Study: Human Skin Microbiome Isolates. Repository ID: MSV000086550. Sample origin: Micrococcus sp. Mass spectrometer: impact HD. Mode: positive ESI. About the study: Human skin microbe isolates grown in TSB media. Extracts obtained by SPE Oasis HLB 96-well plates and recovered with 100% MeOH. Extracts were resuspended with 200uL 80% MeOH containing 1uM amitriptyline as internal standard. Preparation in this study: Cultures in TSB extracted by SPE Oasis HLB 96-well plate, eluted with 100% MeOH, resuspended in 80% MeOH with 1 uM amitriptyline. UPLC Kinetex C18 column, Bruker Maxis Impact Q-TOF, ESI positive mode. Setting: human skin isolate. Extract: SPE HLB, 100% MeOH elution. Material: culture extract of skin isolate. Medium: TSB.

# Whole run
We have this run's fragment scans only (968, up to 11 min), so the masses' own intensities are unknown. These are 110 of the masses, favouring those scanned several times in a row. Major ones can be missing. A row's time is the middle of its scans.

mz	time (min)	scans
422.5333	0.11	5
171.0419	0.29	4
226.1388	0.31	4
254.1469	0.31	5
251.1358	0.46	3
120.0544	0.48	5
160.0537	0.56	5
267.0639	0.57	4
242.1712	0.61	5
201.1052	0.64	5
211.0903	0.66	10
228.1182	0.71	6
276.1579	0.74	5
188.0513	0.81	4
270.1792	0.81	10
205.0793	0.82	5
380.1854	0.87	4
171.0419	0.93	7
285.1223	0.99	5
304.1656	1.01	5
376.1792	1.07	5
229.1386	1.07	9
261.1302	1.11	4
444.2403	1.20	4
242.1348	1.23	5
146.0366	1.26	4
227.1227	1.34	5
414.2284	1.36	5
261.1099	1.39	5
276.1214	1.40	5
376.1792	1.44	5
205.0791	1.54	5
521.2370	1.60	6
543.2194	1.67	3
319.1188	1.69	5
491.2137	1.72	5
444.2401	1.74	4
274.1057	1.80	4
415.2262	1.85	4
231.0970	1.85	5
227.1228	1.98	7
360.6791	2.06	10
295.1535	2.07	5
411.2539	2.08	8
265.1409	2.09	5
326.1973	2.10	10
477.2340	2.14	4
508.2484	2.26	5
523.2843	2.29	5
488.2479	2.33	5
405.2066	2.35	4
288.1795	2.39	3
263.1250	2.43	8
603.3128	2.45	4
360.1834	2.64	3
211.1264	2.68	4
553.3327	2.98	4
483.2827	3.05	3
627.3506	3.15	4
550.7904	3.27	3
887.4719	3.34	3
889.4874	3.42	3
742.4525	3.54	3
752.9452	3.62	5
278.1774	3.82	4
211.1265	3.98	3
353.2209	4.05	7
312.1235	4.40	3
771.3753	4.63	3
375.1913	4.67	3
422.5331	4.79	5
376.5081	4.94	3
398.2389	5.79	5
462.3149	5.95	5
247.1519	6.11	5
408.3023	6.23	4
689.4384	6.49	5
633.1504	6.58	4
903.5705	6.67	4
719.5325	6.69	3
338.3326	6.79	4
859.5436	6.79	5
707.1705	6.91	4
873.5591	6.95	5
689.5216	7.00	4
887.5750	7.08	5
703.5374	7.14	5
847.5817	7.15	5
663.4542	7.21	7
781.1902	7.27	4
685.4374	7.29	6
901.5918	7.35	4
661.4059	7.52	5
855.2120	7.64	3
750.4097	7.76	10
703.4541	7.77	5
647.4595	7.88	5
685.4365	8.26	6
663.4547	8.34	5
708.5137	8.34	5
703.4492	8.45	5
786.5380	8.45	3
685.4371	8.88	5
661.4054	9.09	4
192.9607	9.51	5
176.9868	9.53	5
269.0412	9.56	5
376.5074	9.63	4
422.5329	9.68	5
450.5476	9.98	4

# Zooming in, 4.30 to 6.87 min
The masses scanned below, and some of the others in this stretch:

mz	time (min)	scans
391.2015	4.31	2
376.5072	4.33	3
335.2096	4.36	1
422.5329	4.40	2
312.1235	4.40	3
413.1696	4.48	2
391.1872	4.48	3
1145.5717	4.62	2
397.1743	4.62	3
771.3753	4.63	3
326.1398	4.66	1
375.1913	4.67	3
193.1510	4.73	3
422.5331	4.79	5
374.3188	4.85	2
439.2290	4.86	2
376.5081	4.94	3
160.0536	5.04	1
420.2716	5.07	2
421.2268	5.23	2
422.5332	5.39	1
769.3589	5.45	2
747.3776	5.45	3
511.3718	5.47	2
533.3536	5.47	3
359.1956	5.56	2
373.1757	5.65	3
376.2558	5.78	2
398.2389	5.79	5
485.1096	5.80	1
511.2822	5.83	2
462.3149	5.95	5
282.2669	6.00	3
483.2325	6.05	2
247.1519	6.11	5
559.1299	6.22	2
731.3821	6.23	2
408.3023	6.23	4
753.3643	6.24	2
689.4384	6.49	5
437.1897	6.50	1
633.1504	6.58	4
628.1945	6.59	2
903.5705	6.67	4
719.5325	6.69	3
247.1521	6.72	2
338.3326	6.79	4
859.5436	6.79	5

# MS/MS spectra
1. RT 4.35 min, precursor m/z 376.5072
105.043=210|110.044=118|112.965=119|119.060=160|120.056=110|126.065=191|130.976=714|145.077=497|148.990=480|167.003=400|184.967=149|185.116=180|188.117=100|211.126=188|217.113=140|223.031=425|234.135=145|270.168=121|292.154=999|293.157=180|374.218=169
Likely inorganic or metal-containing ion. A better scan would help confirm this.

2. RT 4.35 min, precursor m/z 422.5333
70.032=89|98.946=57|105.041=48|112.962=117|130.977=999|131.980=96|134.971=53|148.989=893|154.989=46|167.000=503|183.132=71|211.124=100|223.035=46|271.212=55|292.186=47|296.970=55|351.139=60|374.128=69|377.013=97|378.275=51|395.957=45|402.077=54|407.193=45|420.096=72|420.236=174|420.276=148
Likely inorganic or metal-containing ion.

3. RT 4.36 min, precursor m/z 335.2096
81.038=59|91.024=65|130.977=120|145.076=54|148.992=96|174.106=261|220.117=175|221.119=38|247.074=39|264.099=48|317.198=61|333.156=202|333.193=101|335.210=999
Neutral losses: H2O to 317.198. Small ions: 145.076 C9H9N2+. No formula scored well. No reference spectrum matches.

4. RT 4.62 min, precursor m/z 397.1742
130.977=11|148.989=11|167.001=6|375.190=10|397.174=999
Tentative composition C20H26N2NaO5+. A better scan would help confirm this.

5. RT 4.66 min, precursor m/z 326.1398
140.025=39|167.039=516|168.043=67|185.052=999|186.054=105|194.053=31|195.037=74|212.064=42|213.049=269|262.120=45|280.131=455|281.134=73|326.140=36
Tentative composition C19H20NO4+. Much of the strong signal is not assigned to this ion.

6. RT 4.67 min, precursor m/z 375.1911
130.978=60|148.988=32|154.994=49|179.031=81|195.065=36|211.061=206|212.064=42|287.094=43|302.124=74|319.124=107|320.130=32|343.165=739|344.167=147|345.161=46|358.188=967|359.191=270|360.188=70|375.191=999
Tentative composition C20H27N2O5+. This ion alone may not settle the call.
Assigned peaks: 375.191 = precursor; 358.188 = C20H26N2O4+•; 343.165 = C19H23N2O4+ (CH4O lost); 211.061 = C10H11O5+ (C10H16N2 lost)

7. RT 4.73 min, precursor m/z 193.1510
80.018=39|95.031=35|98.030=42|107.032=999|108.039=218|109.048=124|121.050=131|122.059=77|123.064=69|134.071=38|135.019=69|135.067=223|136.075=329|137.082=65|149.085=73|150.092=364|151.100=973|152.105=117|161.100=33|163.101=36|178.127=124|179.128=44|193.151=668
No formula scored well. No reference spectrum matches.

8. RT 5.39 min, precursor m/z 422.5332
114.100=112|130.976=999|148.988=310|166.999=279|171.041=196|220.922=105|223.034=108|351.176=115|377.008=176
Likely inorganic or metal-containing ion. A better scan would help confirm this.

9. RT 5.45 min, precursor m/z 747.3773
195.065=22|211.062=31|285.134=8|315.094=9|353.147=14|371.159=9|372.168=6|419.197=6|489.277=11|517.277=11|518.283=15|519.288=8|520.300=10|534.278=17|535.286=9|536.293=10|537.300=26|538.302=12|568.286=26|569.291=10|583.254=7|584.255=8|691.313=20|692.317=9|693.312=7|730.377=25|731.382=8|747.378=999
Neutral losses: C4H8 to 691.313. Tentative formulas, best first: C44H51N4O7+, score 0.11. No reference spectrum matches.

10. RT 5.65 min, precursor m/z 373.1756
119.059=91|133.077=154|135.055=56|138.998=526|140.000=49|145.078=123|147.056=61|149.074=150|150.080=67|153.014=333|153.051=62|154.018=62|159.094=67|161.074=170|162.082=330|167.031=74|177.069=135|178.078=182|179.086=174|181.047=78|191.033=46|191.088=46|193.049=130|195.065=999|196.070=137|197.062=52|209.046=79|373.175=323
Tentative composition C20H25N2O5+. This ion alone may not settle the call.

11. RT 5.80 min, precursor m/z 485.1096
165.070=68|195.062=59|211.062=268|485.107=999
Likely siloxane background ion. A better scan would help confirm this.

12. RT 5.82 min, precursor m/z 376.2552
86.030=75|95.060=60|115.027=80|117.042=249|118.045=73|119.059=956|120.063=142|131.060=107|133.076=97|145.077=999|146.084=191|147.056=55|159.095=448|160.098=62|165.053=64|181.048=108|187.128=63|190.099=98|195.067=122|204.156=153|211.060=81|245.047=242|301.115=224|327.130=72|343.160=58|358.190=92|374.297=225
Small ions: 133.076 C8H9N2+, 131.060 C8H7N2+, 95.060 C5H7N2+. No formula scored well. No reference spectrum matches.

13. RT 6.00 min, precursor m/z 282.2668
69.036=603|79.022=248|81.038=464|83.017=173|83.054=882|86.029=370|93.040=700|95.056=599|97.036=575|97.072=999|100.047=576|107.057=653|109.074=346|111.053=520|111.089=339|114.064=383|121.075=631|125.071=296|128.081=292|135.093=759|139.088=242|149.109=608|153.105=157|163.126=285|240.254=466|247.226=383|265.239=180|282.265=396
Neutral losses: NH3 to 265.239. No formula scored well. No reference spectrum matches.

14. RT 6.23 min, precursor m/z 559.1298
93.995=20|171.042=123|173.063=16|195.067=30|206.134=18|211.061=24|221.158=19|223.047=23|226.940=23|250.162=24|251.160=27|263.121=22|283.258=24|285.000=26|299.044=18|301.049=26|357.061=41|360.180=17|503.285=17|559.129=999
Tentative composition C26H25ClN6NaO3S+. A better scan would help confirm this.
Assigned peaks: 559.129 = precursor; 226.940 = C4HClN4NaO2S+; 173.063 = C8H13O2S+; 93.995 = CH4NO2S+
Ranked candidates for C26H25ClN6O3S [M+Na]+: N#CCCN(C1CCCC1)S(=O)(=O)c1ccc(Nc2ncc3c(n2)-c2ccc(Cl)cc2NC(=O)C3)cc1 0.08; [C-]#[N+]CCN(C1CCCC1)S(=O)(=O)c1ccc(Nc2ncc3c(n2)-c2ccc(Cl)cc2NC(=O)C3)cc1 0.03; other 0.89

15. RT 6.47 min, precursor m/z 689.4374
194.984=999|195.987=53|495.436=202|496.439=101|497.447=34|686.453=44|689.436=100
Tentative composition C34H67NaO10P+.

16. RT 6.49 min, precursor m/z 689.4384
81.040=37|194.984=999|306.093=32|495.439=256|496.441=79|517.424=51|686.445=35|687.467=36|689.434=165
Tentative composition C34H67NaO10P+.
Assigned peaks: 689.434 = precursor; 495.439 = C29H60NaO4+ (C5H7O6P lost)

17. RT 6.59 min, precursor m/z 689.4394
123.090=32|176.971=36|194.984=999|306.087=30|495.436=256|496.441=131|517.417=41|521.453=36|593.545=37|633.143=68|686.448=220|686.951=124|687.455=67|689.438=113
Tentative composition C34H67NaO10P+.

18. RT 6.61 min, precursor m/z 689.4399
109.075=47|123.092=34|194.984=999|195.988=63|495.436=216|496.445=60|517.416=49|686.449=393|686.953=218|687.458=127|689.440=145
Tentative composition C34H67NaO10P+.

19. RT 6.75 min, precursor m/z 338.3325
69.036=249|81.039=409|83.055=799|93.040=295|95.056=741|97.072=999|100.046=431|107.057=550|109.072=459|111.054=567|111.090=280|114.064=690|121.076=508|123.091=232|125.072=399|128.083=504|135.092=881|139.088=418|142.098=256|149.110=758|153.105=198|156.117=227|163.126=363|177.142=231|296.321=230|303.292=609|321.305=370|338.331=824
Neutral losses: NH3 to 321.305, C2H2O to 296.321. Small ions: 135.092 C8H11N2+, 121.076 C7H9N2+. No formula scored well. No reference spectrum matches.

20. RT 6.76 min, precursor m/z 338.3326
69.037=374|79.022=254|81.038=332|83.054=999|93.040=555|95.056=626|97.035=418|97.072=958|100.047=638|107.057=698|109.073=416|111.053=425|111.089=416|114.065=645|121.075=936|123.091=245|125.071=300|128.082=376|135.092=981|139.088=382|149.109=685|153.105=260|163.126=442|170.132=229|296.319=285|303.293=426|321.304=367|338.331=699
Small ions: 135.092 C8H11N2+, 128.082 C5H10N3O+, 125.071 C6H9N2O+. No formula scored well. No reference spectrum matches.

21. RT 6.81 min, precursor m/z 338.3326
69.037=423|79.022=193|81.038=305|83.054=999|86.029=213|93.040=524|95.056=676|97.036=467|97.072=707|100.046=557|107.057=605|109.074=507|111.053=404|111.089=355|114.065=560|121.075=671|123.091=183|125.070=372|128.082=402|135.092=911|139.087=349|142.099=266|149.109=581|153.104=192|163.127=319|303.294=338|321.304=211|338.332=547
Neutral losses: H2O + NH3 to 303.294. Small ions: 128.082 C5H10N3O+. No formula scored well. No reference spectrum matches.

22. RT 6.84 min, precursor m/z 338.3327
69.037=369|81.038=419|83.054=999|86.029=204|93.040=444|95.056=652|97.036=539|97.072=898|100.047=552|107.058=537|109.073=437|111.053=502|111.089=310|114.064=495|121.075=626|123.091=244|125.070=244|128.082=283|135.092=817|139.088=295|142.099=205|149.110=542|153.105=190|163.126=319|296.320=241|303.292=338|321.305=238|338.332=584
Neutral losses: NH3 to 321.305. Small ions: 135.092 C8H11N2+, 128.082 C5H10N3O+. No formula scored well. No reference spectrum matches.

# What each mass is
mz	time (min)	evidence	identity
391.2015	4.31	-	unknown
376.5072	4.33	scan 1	probably an inorganic or metal-containing ion
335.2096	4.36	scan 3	unknown
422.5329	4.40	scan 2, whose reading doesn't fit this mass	unknown
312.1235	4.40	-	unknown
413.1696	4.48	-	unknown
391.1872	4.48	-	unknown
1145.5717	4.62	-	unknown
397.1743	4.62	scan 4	tentatively C20H26N2NaO5+
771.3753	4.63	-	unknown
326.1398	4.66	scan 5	tentatively C19H20NO4+ (the spectrum may be mixed)
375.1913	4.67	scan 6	tentatively C20H27N2O5+
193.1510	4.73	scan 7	unknown
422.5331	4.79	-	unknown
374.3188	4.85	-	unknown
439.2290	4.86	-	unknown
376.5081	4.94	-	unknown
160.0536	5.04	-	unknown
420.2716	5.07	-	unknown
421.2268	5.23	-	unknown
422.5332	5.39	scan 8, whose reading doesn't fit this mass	unknown
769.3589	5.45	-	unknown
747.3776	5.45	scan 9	unknown
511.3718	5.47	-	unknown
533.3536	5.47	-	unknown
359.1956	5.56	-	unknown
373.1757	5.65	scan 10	tentatively C20H25N2O5+
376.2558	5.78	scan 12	unknown
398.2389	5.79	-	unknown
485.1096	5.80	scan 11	probably a siloxane background ion
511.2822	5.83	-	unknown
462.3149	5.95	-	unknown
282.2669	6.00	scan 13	unknown
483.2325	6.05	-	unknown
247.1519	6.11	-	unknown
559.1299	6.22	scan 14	tentatively C26H25ClN6NaO3S+
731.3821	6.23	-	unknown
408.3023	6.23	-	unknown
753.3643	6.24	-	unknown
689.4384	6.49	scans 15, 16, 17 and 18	tentatively C34H67NaO10P+
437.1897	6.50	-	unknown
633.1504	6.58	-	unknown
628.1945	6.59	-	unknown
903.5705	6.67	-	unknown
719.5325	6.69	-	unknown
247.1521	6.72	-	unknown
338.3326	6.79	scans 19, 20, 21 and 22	unknown
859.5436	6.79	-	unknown